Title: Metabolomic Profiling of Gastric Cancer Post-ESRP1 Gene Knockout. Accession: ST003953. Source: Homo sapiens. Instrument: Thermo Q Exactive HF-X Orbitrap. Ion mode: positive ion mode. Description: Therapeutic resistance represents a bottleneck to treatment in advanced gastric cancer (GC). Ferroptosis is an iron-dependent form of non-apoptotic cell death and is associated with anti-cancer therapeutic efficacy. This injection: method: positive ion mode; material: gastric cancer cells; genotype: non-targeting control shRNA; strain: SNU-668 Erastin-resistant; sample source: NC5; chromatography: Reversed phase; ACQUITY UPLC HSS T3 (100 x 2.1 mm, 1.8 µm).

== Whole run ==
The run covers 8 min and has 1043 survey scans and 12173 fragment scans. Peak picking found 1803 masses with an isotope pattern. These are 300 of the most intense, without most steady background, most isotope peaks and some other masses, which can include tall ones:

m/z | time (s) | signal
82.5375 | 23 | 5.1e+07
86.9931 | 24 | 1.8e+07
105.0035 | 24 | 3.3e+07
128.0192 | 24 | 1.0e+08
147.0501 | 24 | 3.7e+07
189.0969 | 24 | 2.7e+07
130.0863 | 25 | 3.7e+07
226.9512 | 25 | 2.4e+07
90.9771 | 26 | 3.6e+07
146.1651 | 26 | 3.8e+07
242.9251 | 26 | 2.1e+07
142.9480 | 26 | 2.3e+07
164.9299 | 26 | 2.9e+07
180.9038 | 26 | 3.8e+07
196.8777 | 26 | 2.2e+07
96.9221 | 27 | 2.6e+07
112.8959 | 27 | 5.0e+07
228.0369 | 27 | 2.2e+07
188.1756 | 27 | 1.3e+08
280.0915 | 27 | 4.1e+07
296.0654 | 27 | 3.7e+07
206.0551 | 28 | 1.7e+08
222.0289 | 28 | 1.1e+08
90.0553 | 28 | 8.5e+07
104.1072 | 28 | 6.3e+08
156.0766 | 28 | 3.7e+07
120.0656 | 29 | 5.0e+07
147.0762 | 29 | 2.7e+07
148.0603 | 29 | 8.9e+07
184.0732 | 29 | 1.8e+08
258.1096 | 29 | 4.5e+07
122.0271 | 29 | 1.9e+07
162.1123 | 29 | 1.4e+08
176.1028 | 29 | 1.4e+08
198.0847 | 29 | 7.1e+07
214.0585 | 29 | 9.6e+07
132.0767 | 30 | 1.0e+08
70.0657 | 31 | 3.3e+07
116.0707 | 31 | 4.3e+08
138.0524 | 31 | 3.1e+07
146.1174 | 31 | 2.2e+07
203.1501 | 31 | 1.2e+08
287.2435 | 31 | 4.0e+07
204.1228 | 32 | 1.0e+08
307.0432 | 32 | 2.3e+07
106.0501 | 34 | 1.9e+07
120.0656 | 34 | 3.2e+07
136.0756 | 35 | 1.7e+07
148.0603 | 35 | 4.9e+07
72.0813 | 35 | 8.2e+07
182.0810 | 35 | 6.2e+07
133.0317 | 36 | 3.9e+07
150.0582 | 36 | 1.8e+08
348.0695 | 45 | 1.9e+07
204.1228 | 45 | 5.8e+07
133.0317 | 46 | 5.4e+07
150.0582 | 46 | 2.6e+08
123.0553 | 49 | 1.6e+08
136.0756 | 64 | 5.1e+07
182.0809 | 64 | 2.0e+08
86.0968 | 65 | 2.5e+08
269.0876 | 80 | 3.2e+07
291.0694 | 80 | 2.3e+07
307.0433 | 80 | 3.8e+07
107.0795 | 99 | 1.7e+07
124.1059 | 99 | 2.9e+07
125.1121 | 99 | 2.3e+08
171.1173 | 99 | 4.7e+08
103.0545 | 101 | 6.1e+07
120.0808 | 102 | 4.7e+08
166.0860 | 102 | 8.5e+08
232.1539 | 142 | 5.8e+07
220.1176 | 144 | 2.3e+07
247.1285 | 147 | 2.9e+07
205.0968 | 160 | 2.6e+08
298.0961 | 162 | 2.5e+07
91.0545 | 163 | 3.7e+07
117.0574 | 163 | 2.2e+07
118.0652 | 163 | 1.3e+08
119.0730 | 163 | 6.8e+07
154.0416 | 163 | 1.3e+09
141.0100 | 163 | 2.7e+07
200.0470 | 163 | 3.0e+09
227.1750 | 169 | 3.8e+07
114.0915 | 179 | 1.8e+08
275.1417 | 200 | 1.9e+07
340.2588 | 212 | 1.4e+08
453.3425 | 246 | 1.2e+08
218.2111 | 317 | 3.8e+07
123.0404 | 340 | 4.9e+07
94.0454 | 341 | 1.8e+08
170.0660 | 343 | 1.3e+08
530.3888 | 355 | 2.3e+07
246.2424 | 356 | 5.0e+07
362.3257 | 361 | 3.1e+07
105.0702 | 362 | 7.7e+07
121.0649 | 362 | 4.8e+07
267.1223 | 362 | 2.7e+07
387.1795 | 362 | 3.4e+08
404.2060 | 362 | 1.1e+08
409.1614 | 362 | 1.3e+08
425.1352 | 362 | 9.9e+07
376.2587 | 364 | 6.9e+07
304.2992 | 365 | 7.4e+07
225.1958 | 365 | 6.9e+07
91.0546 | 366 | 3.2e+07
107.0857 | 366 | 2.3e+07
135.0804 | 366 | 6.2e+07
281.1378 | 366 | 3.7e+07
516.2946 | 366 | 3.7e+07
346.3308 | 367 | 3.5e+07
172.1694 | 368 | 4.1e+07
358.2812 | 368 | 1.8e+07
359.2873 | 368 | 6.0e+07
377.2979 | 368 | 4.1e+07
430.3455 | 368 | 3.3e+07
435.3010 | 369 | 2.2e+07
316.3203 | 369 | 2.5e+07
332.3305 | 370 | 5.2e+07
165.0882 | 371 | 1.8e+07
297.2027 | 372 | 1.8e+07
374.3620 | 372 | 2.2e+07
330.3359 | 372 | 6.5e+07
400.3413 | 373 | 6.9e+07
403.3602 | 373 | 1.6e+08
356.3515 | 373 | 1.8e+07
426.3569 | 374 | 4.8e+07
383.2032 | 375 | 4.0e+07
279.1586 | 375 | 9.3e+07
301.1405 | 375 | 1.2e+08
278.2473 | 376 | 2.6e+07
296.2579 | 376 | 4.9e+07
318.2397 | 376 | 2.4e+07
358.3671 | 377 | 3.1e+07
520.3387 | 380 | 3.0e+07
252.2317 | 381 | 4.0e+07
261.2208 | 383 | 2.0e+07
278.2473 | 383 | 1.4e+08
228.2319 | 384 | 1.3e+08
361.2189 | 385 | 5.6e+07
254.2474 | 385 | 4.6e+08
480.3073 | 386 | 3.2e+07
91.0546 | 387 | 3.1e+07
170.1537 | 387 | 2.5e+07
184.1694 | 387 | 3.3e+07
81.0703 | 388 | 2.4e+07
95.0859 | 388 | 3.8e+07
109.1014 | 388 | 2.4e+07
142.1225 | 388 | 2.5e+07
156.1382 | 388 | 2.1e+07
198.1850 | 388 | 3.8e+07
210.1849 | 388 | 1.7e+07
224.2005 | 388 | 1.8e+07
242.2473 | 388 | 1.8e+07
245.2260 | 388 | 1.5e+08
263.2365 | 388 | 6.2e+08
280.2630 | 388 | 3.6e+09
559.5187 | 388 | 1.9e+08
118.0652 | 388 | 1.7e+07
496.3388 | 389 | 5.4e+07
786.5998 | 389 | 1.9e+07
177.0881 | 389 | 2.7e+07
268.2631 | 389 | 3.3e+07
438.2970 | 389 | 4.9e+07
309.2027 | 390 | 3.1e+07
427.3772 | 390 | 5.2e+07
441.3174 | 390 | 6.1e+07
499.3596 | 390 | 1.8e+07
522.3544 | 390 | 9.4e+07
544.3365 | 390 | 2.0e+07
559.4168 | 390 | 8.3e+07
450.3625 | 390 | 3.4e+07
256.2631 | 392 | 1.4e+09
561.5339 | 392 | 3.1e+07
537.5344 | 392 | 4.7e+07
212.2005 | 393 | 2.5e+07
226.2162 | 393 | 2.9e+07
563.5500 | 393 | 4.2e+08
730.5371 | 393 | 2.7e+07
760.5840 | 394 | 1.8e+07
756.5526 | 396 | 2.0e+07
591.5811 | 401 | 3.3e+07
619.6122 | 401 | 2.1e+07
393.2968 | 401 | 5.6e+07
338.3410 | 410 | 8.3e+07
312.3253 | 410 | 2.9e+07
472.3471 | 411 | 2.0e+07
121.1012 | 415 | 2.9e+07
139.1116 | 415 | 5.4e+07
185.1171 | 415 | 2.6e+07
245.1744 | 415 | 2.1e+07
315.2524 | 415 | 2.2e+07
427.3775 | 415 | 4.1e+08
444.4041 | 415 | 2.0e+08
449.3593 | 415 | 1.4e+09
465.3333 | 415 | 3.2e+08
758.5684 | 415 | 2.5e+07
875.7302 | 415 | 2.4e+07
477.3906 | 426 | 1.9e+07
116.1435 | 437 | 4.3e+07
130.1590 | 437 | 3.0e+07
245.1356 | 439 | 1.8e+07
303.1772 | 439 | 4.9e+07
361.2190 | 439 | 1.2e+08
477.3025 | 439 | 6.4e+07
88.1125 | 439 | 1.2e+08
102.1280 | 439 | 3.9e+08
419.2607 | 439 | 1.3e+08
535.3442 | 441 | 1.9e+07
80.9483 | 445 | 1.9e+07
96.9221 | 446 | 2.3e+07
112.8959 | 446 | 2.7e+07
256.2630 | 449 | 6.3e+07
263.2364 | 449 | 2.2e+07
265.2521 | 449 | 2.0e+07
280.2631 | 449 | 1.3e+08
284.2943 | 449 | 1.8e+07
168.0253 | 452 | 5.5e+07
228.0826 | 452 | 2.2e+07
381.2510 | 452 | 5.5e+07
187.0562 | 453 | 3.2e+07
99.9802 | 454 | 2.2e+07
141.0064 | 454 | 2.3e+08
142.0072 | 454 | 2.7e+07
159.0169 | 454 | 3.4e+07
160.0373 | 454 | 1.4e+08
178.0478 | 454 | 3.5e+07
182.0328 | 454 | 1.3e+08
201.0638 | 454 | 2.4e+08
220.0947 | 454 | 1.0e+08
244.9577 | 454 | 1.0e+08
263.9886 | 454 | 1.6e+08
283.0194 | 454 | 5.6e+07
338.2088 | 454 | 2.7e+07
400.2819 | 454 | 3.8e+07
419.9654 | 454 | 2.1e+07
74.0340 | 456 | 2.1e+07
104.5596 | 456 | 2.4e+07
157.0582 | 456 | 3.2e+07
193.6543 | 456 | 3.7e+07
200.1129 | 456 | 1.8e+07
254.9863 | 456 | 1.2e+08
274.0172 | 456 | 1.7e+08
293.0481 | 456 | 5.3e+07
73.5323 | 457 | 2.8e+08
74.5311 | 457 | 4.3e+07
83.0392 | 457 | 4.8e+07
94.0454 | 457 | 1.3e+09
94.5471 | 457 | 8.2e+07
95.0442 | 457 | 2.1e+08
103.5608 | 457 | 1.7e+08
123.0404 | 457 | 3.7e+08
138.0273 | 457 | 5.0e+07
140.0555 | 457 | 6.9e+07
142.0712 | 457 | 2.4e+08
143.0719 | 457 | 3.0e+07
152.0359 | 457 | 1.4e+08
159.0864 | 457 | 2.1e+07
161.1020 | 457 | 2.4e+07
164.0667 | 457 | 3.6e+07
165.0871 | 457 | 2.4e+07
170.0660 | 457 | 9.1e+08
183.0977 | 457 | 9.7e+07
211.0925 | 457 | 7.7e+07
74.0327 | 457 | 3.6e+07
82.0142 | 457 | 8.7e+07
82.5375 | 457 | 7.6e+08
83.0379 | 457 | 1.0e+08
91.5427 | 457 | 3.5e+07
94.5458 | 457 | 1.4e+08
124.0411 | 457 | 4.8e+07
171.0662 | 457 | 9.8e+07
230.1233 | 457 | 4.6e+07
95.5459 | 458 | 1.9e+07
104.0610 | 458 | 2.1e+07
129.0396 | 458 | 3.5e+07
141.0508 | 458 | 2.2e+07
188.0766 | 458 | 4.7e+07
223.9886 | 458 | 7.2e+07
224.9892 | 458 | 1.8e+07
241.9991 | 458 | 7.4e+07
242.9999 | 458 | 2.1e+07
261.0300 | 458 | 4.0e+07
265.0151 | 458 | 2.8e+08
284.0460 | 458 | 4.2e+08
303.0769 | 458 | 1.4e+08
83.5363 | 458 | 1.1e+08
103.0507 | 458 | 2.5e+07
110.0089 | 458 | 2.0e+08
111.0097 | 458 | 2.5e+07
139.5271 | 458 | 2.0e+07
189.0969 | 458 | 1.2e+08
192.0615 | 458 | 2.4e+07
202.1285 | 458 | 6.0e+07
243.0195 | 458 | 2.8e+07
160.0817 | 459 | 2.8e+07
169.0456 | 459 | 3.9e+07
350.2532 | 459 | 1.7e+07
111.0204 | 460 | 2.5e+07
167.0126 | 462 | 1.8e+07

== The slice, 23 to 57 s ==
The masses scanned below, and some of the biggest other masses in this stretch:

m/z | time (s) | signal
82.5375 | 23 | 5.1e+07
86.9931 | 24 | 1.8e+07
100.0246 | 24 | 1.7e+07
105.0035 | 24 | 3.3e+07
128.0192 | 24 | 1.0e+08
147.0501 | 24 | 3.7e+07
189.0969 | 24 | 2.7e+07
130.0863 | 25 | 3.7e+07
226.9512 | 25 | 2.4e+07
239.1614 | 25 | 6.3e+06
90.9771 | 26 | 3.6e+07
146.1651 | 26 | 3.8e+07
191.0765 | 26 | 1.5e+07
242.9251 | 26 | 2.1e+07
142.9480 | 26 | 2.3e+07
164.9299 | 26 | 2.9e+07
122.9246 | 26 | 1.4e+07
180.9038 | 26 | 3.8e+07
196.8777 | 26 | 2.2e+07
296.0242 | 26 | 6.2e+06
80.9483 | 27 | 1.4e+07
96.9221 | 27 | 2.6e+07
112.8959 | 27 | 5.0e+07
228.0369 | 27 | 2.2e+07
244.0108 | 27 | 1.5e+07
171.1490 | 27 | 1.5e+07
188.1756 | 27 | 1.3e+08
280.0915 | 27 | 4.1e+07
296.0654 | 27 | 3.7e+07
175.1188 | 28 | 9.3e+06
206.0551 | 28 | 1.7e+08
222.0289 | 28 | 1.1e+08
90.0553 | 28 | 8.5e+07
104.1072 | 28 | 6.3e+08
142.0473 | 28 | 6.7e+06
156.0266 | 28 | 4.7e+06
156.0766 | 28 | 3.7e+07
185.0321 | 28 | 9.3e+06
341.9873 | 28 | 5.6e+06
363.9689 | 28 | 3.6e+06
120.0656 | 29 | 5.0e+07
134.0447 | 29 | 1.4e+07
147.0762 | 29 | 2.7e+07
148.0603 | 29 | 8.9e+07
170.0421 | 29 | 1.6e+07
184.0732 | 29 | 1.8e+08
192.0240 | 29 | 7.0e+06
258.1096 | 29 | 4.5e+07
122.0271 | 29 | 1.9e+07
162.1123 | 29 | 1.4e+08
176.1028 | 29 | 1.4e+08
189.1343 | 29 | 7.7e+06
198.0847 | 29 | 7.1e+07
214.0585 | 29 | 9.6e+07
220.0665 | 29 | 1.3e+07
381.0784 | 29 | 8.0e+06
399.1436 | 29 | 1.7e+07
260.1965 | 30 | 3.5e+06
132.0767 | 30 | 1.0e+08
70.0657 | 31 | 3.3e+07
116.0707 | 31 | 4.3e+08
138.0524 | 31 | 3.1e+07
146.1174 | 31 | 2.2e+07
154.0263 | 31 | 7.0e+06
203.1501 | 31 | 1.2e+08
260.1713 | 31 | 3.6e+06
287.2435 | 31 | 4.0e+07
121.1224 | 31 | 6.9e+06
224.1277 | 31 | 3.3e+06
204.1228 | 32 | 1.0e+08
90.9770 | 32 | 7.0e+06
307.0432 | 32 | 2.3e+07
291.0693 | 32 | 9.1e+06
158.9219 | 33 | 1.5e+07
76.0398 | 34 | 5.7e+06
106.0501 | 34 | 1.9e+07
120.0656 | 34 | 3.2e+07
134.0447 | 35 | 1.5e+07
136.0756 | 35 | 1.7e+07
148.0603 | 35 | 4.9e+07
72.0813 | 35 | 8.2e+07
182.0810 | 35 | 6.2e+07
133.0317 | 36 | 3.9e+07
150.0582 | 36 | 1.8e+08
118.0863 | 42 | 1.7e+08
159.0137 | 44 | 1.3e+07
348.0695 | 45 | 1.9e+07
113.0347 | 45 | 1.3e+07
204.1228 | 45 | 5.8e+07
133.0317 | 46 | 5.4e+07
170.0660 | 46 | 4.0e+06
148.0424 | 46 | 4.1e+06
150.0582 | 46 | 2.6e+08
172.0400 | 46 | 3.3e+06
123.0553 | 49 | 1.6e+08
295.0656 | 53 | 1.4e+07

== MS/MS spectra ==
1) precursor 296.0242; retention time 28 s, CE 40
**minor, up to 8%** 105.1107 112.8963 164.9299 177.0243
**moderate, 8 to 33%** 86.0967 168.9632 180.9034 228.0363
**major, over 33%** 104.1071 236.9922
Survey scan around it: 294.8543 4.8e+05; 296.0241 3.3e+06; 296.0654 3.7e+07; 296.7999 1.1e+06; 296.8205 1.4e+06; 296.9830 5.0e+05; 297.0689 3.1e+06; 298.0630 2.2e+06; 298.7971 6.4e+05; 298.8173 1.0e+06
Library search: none. No confident formula. Low-mass fragments fit 86.0967 C5H12N+. Often a marker: 86.0967 (leucine or isoleucine immonium); isomers are possible. The spectrum may be mixed.

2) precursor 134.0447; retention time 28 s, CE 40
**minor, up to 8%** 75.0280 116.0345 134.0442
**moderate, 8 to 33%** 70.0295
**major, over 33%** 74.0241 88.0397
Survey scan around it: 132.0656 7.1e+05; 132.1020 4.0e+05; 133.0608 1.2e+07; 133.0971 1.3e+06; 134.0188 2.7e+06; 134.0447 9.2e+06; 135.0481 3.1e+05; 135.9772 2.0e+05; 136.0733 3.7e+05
[M+H]+ of C4H7NO4: Aspartic acid, NC(CC(=O)O)C(=O)O. Class: Carboxylic acids and derivatives.
Ranked candidates for C4H7NO4 [M+H]+: Aspartic acid, NC(CC(=O)O)C(=O)O: 0.97; not listed: 0.03
Peak formulas, by exact mass: m/z 70.0295 C3H4NO+ (CH2O2 + H2O lost); m/z 74.0241 C2H4NO2+ (C2H4O2 lost); m/z 88.0397 C3H6NO2+ (CH2O2 lost); m/z 116.0345 C4H6NO3+ (H2O lost); m/z 134.0442 C4H8NO4+ (precursor)

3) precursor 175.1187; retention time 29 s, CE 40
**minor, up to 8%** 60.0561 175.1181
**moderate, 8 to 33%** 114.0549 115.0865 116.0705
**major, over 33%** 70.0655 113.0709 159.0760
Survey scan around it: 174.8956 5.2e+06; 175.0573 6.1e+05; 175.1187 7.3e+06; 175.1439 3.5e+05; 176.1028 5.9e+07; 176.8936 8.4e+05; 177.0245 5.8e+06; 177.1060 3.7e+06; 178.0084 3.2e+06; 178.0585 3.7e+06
The ion is C6H15N4O2+. Class: Carboxylic acids and derivatives. May be an in-source fragment.
Peak formulas, by exact mass: m/z 70.0655 C4H8N+; m/z 113.0709 C5H9N2O+ (CH6N2O lost); m/z 114.0549 C5H8NO2+ (CH7N3 lost); m/z 115.0865 C5H11N2O+ (CH4N2O lost); m/z 116.0705 C5H10NO2+ (CH5N3 lost); m/z 175.1181 C6H15N4O2+ (precursor)

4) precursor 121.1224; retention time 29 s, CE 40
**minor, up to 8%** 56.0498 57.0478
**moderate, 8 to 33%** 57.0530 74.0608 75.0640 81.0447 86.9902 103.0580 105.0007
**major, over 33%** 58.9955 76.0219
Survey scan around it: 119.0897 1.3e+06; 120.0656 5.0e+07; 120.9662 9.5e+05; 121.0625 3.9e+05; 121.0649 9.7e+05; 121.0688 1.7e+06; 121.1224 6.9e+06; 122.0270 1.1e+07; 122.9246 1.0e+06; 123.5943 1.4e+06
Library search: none. No confident formula.

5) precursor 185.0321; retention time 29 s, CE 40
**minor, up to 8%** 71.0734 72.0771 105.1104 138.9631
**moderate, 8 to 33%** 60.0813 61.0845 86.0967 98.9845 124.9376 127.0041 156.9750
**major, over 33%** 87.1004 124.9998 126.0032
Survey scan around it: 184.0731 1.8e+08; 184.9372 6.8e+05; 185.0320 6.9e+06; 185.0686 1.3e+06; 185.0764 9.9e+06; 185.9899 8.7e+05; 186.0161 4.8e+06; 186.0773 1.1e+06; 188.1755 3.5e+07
The ion is C5H10KN2O3+. Another ion of the same compound would help confirm this. The spectrum may be mixed.

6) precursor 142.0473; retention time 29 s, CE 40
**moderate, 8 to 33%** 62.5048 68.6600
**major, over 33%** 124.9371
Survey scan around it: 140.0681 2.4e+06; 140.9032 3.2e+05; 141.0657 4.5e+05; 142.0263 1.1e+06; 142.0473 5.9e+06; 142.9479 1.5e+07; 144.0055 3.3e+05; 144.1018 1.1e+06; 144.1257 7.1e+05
The ion is C4H9NNaO3+. Another ion of the same compound would help confirm this. Some main peaks are unassigned, so the spectrum may be mixed.

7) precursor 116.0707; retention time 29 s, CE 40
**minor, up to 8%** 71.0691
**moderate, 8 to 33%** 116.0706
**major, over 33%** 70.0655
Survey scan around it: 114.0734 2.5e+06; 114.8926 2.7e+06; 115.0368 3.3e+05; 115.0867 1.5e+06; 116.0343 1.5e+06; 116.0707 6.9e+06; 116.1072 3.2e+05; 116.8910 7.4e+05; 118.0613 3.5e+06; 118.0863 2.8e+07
[M+H]+ of C5H9NO2; probably Proline, O=C(O)C1CCCN1 or a near isomer. Class: Carboxylic acids and derivatives.
Ranked candidates for C5H9NO2 [M+H]+: Proline, O=C(O)C1CCCN1: 0.46; not listed: 0.54
Peak formulas, by exact mass: m/z 70.0655 C4H8N+ (CH2O2 lost); m/z 116.0706 C5H10NO2+ (precursor)

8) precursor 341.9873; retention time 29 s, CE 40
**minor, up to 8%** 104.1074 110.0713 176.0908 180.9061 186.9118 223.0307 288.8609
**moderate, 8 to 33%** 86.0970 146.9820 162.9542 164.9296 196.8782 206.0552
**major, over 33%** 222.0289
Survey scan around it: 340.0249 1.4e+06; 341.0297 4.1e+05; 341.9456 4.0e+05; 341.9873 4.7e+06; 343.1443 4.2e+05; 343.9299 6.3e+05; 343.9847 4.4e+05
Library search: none. No confident formula. Low-mass fragments fit 110.0713 C5H8N3+, 104.1074 C5H14NO+.

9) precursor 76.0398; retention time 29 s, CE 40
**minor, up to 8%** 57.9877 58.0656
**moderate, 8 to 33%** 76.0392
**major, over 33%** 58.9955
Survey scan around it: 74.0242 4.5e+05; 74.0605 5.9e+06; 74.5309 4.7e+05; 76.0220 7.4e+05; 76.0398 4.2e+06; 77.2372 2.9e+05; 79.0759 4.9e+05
Best ion formula, uncertain: C2H6NO2+. Some main peaks are unassigned, so the spectrum may be mixed.

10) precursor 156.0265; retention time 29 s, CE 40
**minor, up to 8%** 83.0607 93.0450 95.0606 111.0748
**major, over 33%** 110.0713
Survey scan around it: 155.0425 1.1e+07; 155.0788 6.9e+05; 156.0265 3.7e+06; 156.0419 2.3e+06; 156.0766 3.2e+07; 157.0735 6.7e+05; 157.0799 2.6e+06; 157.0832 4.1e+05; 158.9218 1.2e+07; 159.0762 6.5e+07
Appears at about the same time as scan 2, and the two masses fit one molecule, C4H7NO4, as [M+H]+ there and [M+Na]+ here. That would make the ion C4H7NNaO4+.

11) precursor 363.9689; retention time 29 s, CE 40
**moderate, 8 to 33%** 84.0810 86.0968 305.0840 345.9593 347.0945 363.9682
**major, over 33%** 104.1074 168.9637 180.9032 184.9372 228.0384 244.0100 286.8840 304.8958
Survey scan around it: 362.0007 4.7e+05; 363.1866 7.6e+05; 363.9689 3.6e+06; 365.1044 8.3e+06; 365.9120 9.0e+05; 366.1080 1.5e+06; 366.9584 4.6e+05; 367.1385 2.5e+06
Reads as inorganic or metal-containing ion.

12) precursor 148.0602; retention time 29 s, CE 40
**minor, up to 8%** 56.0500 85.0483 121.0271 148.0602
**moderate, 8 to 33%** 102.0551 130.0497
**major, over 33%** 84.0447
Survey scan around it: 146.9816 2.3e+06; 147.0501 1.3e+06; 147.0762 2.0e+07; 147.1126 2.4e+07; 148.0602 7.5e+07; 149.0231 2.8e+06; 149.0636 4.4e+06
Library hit: glutamic acid; C5H9NO4; [M+H]+; NC(CCC(=O)O)C(=O)O. Belongs to Carboxylic acids and derivatives.
Peak formulas, by exact mass: m/z 56.0500 C3H6N+ (C2H4O4 lost); m/z 84.0447 C4H6NO+ (CH2O2 + H2O lost); m/z 102.0551 C4H8NO2+ (CH2O2 lost); m/z 130.0497 C5H8NO3+ (H2O lost); m/z 148.0602 C5H10NO4+ (precursor)

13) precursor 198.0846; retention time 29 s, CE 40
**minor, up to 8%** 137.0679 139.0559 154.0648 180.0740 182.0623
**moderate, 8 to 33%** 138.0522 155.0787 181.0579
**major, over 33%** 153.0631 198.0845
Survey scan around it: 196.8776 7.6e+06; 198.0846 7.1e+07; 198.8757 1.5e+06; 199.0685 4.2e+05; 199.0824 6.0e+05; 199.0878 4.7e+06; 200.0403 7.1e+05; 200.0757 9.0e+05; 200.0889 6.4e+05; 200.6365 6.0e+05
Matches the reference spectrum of Citrulline. Formula C6H13N3O3, ion [M+Na]+, structure NC(=O)NCCCC(N)C(=O)O. (Organic acids and derivatives > Carboxylic acids and derivatives).
Peak formulas, by exact mass: m/z 137.0679 C5H10N2NaO+ (CH3NO2 lost); m/z 138.0522 C5H9NNaO2+ (CH4N2O lost); m/z 153.0631 C5H10N2NaO2+ (CH3NO lost); m/z 155.0787 C5H12N2NaO2+ (HNCO lost); m/z 180.0740 C6H11N3NaO2+ (H2O lost); m/z 181.0579 C6H10N2NaO3+ (NH3 lost); m/z 198.0845 C6H13N3NaO3+ (precursor)

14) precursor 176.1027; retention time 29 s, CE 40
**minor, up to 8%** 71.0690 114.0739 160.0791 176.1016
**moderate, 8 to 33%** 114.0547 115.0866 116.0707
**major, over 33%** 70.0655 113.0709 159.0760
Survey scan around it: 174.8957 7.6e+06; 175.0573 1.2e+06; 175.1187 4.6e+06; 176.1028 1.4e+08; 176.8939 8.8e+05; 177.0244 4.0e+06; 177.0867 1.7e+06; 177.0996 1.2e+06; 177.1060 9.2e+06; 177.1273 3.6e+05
Appears at about the same time as scan 13, and together they fit one molecule, C6H13N3O3, as [M+Na]+ there and [M+H]+ here. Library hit: Citrulline; C6H13N3O3; [M+H]+; NC(=O)NCCCC(N)C(=O)O. (Carboxylic acids and derivatives).
Peak formulas, by exact mass: m/z 70.0655 C4H8N+; m/z 113.0709 C5H9N2O+ (CH5NO2 lost); m/z 114.0547 C5H8NO2+ (CH6N2O lost); m/z 115.0866 C5H11N2O+ (CH3NO2 lost); m/z 116.0707 C5H10NO2+ (CH4N2O lost); m/z 159.0760 C6H11N2O3+ (NH3 lost); m/z 176.1016 C6H14N3O3+ (precursor)

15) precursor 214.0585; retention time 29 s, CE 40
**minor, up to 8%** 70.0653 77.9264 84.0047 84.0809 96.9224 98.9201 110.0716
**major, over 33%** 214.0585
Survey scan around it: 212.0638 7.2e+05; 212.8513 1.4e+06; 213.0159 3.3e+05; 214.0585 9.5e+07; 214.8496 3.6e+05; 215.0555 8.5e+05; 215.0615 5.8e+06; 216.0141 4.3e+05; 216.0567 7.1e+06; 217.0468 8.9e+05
Elutes with scan 13, and together they fit one molecule, C6H13N3O3, as [M+Na]+ there and [M+K]+ here. Likely Citrulline, NC(=O)NCCCC(N)C(=O)O (C6H13N3O3, [M+K]+). Class: Carboxylic acids and derivatives. Another ion of the same compound would help confirm this.
Peak formulas, by exact mass: m/z 70.0653 C4H8N+; m/z 84.0809 C5H10N+; m/z 110.0716 C5H8N3+; m/z 214.0585 C6H13KN3O3+ (precursor)

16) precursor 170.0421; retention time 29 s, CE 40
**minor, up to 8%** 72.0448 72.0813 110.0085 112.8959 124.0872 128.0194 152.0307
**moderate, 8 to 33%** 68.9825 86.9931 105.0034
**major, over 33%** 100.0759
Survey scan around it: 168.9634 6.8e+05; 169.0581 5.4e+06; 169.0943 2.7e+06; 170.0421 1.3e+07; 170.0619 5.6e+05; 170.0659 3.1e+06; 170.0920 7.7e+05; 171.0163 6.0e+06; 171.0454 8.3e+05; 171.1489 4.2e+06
Comes out with scan 12, and the two masses fit one molecule, C5H9NO4, as [M+H]+ there and [M+Na]+ here. That would make the ion C5H9NNaO4+.

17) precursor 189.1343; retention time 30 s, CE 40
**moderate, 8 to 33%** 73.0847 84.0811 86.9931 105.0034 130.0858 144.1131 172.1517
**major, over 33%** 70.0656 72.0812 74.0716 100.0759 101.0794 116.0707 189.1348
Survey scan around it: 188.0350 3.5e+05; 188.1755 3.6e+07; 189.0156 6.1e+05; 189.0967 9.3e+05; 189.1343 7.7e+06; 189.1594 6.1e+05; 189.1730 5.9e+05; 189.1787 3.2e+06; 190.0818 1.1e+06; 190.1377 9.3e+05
Likely Targinine, CNC(=N)NCCCC(N)C(=O)O (C7H16N4O2, [M+H]+). Class: Carboxylic acids and derivatives.
Ranked candidates for C7H16N4O2 [M+H]+: Targinine, CNC(=N)NCCCC(N)C(=O)O: 0.74; not listed: 0.26
Peak formulas, by exact mass: m/z 70.0656 C4H8N+; m/z 72.0812 C4H10N+; m/z 84.0811 C5H10N+; m/z 100.0759 C5H10NO+ (C2H7N3O lost); m/z 116.0707 C5H10NO2+ (C2H7N3 lost); m/z 130.0858 C6H12NO2+ (CH5N3 lost); m/z 144.1131 C6H14N3O+ (CH3NO lost); m/z 189.1348 C7H17N4O2+ (precursor)

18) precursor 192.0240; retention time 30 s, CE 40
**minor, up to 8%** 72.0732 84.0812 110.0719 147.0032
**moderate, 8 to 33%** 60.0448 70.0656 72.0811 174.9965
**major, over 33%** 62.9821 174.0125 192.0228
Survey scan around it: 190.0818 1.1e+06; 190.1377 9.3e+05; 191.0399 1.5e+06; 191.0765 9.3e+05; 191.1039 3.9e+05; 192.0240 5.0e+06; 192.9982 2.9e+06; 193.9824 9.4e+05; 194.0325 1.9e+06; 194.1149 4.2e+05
Elutes with scan 12, and the two masses fit one molecule, C5H9NO4, as [M+H]+ there and [M+2Na-H]+ here. From this scan alone: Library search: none. No confident formula. Mass differences fit CH3NO to 147.0032, C5H7NO3 to 62.9821.

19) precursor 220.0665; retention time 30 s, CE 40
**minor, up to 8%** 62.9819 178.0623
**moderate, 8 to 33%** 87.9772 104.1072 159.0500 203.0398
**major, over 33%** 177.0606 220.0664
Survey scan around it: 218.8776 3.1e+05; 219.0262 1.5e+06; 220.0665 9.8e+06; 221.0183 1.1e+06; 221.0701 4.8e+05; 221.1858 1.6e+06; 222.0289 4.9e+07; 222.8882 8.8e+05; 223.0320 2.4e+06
Appears at about the same time as scan 13, and together they fit one molecule, C6H13N3O3, as [M+Na]+ there and [M+2Na-H]+ here. Without that clue: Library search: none. No confident formula. Mass differences fit NH3 to 203.0398, HNCO to 177.0606.

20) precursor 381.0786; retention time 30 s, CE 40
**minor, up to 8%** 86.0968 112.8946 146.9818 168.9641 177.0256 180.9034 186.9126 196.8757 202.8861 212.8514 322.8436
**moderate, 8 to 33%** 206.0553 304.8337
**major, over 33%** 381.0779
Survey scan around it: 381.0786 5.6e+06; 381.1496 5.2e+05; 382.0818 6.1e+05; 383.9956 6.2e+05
Reads as inorganic or metal-containing ion.

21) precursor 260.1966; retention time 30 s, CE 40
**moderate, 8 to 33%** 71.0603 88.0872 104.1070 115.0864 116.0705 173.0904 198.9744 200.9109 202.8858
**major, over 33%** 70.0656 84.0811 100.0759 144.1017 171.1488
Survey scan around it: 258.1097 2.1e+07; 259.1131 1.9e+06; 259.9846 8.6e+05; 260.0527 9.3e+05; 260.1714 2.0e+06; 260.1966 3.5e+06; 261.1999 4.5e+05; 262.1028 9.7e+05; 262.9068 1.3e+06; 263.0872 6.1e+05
Best ion formula, uncertain: C12H26N3O3+. Class: Carboxylic acids and derivatives. The spectrum may be mixed.
Peak formulas, by exact mass: m/z 70.0656 C4H8N+; m/z 71.0603 C3H7N2+; m/z 84.0811 C5H10N+; m/z 88.0872 C3H10N3+; m/z 100.0759 C5H10NO+; m/z 104.1070 C5H14NO+; m/z 115.0864 C5H11N2O+; m/z 116.0705 C5H10NO2+; m/z 144.1017 C7H14NO2+; m/z 171.1488 C9H19N2O+ (C3H7NO2 lost)

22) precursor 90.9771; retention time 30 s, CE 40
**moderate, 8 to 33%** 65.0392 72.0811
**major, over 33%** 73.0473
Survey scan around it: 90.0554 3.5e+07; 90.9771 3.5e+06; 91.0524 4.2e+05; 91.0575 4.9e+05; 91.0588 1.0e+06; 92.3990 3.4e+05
Reads as salt cluster ion.

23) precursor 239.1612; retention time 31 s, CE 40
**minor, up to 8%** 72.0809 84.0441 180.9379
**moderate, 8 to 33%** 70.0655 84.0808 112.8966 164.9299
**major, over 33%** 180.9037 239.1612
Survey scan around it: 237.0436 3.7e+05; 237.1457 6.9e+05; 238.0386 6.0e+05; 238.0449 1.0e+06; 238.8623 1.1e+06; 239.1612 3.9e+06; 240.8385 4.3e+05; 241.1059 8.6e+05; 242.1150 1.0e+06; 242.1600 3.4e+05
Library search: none. No confident formula.

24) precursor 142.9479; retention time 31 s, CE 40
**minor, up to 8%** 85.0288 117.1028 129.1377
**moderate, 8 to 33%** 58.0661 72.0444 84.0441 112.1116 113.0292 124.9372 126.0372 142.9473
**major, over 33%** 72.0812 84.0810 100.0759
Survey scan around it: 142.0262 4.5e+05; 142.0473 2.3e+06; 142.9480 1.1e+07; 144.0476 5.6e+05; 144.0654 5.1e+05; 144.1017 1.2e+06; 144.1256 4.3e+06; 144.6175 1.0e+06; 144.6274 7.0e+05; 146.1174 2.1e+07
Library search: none. No confident formula. Mass differences fit H2O to 124.9372.

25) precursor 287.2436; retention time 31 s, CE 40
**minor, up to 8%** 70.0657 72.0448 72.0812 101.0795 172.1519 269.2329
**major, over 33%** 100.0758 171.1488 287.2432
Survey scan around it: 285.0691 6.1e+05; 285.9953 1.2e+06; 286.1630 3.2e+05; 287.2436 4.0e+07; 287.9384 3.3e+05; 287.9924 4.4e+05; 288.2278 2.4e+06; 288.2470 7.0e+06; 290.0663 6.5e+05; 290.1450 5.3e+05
Likely N1,N12-Diacetylspermine, CC(=O)NCCCNCCCCNCCCNC(C)=O (C14H30N4O2, [M+H]+). Class: Carboximidic acids and derivatives.
Ranked candidates for C14H30N4O2 [M+H]+: N1,N12-Diacetylspermine, CC(=O)NCCCNCCCCNCCCNC(C)=O: 0.73; not listed: 0.27
Peak formulas, by exact mass: m/z 72.0448 C3H6NO+; m/z 72.0812 C4H10N+; m/z 100.0758 C5H10NO+; m/z 171.1488 C9H19N2O+; m/z 269.2329 C14H29N4O+ (H2O lost); m/z 287.2432 C14H31N4O2+ (precursor)

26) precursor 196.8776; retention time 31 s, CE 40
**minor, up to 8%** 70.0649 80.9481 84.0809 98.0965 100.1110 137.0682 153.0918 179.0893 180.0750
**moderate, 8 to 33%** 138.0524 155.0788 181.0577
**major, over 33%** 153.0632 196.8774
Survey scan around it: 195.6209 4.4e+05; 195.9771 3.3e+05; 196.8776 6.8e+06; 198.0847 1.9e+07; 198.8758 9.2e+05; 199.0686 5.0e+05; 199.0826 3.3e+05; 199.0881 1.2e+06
Reads as inorganic or metal-containing ion. This scan alone may not settle the call.

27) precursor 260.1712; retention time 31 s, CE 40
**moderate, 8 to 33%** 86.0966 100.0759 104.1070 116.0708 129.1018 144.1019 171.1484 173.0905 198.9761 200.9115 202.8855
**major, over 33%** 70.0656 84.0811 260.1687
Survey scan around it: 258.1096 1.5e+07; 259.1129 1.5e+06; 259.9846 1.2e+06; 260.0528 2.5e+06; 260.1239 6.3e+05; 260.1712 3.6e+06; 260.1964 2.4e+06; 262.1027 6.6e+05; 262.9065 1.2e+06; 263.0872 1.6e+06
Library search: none. No confident formula. The spectrum may be mixed.

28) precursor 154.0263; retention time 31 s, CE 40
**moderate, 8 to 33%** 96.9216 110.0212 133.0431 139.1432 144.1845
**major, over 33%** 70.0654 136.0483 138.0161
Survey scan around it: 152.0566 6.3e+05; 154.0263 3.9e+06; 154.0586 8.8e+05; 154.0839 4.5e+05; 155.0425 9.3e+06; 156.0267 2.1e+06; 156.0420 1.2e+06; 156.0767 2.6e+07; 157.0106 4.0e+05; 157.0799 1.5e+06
Elutes with scan 7, and the two masses fit one molecule, C5H9NO2, as [M+H]+ there and [M+K]+ here. The ion is then C5H9KNO2+.

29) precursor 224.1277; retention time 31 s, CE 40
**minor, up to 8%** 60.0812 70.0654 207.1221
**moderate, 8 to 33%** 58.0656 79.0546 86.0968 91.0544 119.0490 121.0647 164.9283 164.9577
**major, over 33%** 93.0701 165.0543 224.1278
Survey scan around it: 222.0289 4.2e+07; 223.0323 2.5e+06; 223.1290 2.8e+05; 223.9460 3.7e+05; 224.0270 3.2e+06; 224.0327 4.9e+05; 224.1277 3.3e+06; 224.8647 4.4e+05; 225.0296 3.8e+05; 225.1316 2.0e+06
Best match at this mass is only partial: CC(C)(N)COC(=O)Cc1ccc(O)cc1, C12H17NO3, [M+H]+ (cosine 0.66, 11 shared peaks). No confident formula. Mass differences fit C3H9N to 165.0543. Low-mass fragments fit 121.0647 C8H9O+, 93.0701 C7H9+, 91.0544 C7H7+, 86.0968 C5H12N+, 79.0546 C6H7+, 70.0654 C4H8N+, 60.0812 C3H10N+, 58.0656 C3H8N+. Often a marker: 91.0544 (benzyl or tropylium), 86.0968 (leucine or isoleucine immonium); isomers are possible. The spectrum may be mixed.

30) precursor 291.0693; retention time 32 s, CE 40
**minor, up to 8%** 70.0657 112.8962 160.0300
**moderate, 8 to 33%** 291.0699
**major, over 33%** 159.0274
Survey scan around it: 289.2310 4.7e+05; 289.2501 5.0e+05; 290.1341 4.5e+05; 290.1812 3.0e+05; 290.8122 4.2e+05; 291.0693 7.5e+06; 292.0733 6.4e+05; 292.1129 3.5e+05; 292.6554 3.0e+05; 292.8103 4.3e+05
Likely Inosine, O=c1nc[nH]c2c1ncn2C1OC(CO)C(O)C1O (C10H12N4O5, [M+Na]+). Class: Purine nucleosides.
Ranked candidates for C10H12N4O5 [M+Na]+: Inosine, O=c1nc[nH]c2c1ncn2C1OC(CO)C(O)C1O: 0.73; Allopurinol riboside, OCC1OC(n2ncc3c(O)ncnc32)C(O)C1O: 0.04; not listed: 0.23
Peak formulas, by exact mass: m/z 159.0274 C5H4N4NaO+; m/z 291.0699 C10H12N4NaO5+ (precursor)

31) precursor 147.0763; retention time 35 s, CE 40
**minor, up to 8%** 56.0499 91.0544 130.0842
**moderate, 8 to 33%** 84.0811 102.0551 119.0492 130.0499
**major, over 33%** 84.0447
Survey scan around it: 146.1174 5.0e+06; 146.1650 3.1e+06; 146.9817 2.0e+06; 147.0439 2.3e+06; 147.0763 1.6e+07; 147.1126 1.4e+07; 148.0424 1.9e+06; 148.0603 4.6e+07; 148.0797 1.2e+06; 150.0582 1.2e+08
Putatively Glutamine (C5H10N2O3, [M+H]+): N=C(O)CCC(N)C(=O)O. Belongs to Organic acids and derivatives / Carboxylic acids and derivatives.
Peak formulas, by exact mass: m/z 56.0499 C3H6N+ (C2H5NO3 lost); m/z 84.0447 C4H6NO+ (CH5NO2 lost); m/z 102.0551 C4H8NO2+ (CH3NO lost); m/z 130.0499 C5H8NO3+ (NH3 lost)

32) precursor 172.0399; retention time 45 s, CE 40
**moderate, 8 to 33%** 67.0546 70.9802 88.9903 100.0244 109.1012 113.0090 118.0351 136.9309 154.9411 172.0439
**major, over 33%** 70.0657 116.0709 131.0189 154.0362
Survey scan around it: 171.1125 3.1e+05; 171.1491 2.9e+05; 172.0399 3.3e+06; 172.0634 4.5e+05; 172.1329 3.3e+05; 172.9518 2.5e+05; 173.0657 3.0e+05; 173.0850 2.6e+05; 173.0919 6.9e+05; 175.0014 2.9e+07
Best ion formula, uncertain: C5H11NNaO2S+. Another ion of the same compound would help confirm this.

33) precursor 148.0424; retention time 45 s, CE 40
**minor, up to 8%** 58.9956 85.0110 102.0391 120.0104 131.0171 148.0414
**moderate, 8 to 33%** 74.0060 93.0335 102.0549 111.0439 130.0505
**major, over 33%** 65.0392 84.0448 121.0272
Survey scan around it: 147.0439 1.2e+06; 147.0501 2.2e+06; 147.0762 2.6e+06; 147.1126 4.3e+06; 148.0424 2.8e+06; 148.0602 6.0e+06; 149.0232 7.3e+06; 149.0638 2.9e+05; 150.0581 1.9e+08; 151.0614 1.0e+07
Best ion formula, uncertain: C5H10NO2S+. Some main peaks are unassigned, so the spectrum may be mixed. The spectrum may be mixed.

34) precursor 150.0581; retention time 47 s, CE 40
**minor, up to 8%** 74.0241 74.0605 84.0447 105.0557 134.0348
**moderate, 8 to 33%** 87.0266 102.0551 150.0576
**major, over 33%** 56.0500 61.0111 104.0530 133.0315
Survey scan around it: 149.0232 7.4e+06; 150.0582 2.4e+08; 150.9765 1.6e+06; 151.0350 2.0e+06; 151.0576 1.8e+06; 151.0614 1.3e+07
C5H11NO2S, seen as [M+H]+. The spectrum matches Methionine, CSCCC(N)C(=O)O (MSI level 2). A positional isomer or stereoisomer could give the same spectrum. Compound class: Organic acids and derivatives / Carboxylic acids and derivatives.
Peak formulas, by exact mass: m/z 56.0500 C3H6N+ (C2H6O2S lost); m/z 61.0111 C2H5S+ (C3H7NO2 lost); m/z 74.0241 C2H4NO2+ (C3H8S lost); m/z 74.0605 C3H8NO+ (C2H4OS lost); m/z 84.0447 C4H6NO+; m/z 87.0266 C4H7S+ (CH5NO2 lost); m/z 102.0551 C4H8NO2+ (CH4S lost); m/z 104.0530 C4H10NS+ (CH2O2 lost); m/z 133.0315 C5H9O2S+ (NH3 lost); m/z 150.0576 C5H12NO2S+ (precursor)

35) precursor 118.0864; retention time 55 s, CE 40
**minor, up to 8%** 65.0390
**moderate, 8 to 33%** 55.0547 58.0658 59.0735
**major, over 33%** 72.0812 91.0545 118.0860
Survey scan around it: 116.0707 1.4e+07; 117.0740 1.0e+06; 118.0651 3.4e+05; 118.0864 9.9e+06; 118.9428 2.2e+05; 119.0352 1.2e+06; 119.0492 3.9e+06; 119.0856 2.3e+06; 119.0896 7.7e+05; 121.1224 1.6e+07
The ion is C5H12NO2+.

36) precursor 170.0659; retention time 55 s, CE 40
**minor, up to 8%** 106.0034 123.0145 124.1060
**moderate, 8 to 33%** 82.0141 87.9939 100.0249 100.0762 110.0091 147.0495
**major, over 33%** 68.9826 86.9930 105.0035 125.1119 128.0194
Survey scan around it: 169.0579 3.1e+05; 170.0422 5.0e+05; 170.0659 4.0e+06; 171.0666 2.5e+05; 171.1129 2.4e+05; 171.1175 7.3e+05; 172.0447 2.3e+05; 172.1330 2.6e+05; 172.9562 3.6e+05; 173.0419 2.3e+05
Likely magnesium adduct ion: MgC6H12NO3+.

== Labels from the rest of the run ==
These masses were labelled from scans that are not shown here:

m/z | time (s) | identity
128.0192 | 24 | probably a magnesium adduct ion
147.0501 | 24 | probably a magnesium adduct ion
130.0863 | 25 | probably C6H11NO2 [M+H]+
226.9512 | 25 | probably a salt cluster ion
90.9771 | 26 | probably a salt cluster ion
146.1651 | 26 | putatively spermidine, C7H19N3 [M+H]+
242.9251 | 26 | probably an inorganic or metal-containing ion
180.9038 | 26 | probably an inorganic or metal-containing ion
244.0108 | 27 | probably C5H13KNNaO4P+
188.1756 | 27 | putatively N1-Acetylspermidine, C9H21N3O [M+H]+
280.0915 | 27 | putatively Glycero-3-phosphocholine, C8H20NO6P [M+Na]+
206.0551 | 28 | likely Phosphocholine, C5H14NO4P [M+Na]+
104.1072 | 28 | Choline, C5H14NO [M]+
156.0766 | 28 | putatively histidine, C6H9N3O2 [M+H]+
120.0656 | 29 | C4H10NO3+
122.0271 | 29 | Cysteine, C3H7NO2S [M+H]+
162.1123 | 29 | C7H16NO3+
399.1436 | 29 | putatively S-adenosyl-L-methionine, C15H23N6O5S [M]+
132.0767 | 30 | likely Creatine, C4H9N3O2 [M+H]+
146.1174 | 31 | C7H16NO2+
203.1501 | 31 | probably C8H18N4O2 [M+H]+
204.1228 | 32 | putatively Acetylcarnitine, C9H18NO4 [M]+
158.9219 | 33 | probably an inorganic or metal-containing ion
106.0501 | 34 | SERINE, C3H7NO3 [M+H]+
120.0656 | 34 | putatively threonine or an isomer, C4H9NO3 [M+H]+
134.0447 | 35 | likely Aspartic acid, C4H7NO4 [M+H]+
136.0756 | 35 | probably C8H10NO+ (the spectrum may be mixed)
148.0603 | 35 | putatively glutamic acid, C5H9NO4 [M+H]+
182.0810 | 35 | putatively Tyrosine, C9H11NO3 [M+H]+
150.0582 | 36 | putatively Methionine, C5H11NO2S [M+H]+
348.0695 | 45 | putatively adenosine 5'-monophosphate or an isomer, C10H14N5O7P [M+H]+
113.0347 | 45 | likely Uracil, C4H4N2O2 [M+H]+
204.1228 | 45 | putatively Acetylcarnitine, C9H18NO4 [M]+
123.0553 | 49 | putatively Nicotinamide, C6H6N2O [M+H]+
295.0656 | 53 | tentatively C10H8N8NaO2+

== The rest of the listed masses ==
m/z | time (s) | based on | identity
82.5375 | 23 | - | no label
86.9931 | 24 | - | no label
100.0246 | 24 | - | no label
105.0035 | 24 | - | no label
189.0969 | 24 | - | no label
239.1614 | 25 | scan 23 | no label
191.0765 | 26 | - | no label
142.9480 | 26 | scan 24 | no label
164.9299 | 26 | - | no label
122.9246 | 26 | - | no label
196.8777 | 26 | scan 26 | probably an inorganic or metal-containing ion
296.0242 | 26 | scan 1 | no label
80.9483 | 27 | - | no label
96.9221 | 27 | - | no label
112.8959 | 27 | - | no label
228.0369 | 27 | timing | probably [M+2Na-H]+ of the molecule that gives 206.0551 (likely Phosphocholine)
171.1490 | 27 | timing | probably [M+H-NH3]+ of the molecule that gives 188.1756 (putatively N1-Acetylspermidine)
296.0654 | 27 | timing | probably [M+K]+ of the molecule that gives 280.0915 (putatively Glycero-3-phosphocholine)
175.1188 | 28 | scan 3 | C6H15N4O2+
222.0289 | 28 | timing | probably [M+K]+ of the molecule that gives 206.0551 (likely Phosphocholine)
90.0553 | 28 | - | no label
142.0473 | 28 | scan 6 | probably C4H9NNaO3+ (the spectrum may be mixed)
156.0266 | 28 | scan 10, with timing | probably [M+Na]+ of the molecule that gives 134.0447 (Aspartic acid)
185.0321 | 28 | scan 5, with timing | probably [M+K]+ of the molecule that gives 147.0762 (putatively Glutamine)
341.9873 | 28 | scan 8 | no label
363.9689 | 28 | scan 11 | probably an inorganic or metal-containing ion
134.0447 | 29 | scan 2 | Aspartic acid, C4H7NO4 [M+H]+
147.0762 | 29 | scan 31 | putatively Glutamine, C5H10N2O3 [M+H]+
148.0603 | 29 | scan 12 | putatively glutamic acid, C5H9NO4 [M+H]+
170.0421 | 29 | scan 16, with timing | probably [M+Na]+ of the molecule that gives 148.0603 (putatively glutamic acid)
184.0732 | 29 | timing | probably [M+H]+ of the molecule that gives 206.0551 (likely Phosphocholine)
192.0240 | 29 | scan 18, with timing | probably [M+2Na-H]+ of the molecule that gives 148.0603 (putatively glutamic acid)
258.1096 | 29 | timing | probably [M+H]+ of the molecule that gives 280.0915 (putatively Glycero-3-phosphocholine)
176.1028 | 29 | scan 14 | putatively Citrulline, C6H13N3O3 [M+H]+
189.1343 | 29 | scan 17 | likely Targinine, C7H16N4O2 [M+H]+
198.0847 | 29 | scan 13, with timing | probably [M+Na]+ of the molecule that gives 176.1028 (putatively Citrulline)
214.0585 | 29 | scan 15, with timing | probably [M+K]+ of the molecule that gives 176.1028 (putatively Citrulline)
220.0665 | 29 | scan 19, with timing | probably [M+2Na-H]+ of the molecule that gives 176.1028 (putatively Citrulline)
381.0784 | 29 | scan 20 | probably an inorganic or metal-containing ion
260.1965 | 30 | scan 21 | tentatively C12H26N3O3+ (the spectrum may be mixed)
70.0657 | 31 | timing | probably an in-source fragment of the molecule that gives 116.0707 (likely Proline or an isomer)
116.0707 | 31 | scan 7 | likely Proline or an isomer, C5H9NO2 [M+H]+
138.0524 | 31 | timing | probably [M+Na]+ of the molecule that gives 116.0707 (likely Proline or an isomer)
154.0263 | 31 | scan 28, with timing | probably [M+K]+ of the molecule that gives 116.0707 (likely Proline or an isomer)
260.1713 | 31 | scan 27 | no label
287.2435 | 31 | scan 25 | likely N1,N12-Diacetylspermine, C14H30N4O2 [M+H]+
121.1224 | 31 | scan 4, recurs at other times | no label (perhaps background, or a peak's tail)
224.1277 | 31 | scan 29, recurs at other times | no label (perhaps background, or a peak's tail)
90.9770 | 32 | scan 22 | probably a salt cluster ion
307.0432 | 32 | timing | probably [M+K]+ of the molecule that gives 291.0693 (likely Inosine)
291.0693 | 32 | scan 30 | likely Inosine, C10H12N4O5 [M+Na]+
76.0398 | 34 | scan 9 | tentatively C2H6NO2+ (the spectrum may be mixed)
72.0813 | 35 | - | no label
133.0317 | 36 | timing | probably [M+H-NH3]+ of the molecule that gives 150.0582 (putatively Methionine)
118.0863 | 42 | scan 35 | probably C5H12NO2+
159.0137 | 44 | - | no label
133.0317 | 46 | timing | probably [M+H-NH3]+ of the molecule that gives 150.0582 (putatively Methionine)
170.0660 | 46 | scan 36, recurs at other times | probably a magnesium adduct ion (perhaps background, or a peak's tail)
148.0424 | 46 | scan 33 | tentatively C5H10NO2S+ (the spectrum may be mixed)
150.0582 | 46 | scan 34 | putatively Methionine, C5H11NO2S [M+H]+
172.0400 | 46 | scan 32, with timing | probably [M+Na]+ of the molecule that gives 150.0582 (putatively Methionine)

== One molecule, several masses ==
- At 27 s, 2 masses probably come from one molecule, putatively N1-Acetylspermidine (C9H21N3O): 188.1756 [M+H]+ and 171.1490 [M+H-NH3]+.
- At 27 s, 3 masses probably come from one molecule, putatively Glycero-3-phosphocholine (C8H20NO6P): 280.0915 [M+Na]+, 258.1096 [M+H]+ and 296.0654 [M+K]+.
- At 28 s, 4 masses probably come from one molecule, likely Phosphocholine (C5H14NO4P): 206.0551 [M+Na]+, 184.0732 [M+H]+, 222.0289 [M+K]+ and 228.0369 [M+2Na-H]+.
- At 29 s, 3 masses probably come from one molecule, putatively glutamic acid (C5H9NO4): 148.0603 [M+H]+, 170.0421 [M+Na]+ and 192.0240 [M+2Na-H]+.
- At 29 s, 2 masses probably come from one molecule, putatively Glutamine (C5H10N2O3): 147.0762 [M+H]+ and 185.0321 [M+K]+.
- At 29 s, 2 masses probably come from one molecule, Aspartic acid (C4H7NO4): 134.0447 [M+H]+ and 156.0266 [M+Na]+.
- At 29 s, 4 masses probably come from one molecule, putatively Citrulline (C6H13N3O3): 176.1028 [M+H]+, 198.0847 [M+Na]+, 214.0585 [M+K]+ and 220.0665 [M+2Na-H]+.
- At 31 s, 4 masses probably come from one molecule, likely Proline or an isomer (C5H9NO2): 116.0707 [M+H]+, 138.0524 [M+Na]+, 154.0263 [M+K]+ and 70.0657 fragment.
- At 32 s, 2 masses probably come from one molecule, likely Inosine (C10H12N4O5): 291.0693 [M+Na]+ and 307.0432 [M+K]+.
- At 36 s, 2 masses probably come from one molecule, putatively Methionine (C5H11NO2S): 150.0582 [M+H]+ and 133.0317 [M+H-NH3]+.
- At 46 s, 3 masses probably come from one molecule, putatively Methionine (C5H11NO2S): 150.0582 [M+H]+, 172.0400 [M+Na]+ and 133.0317 [M+H-NH3]+.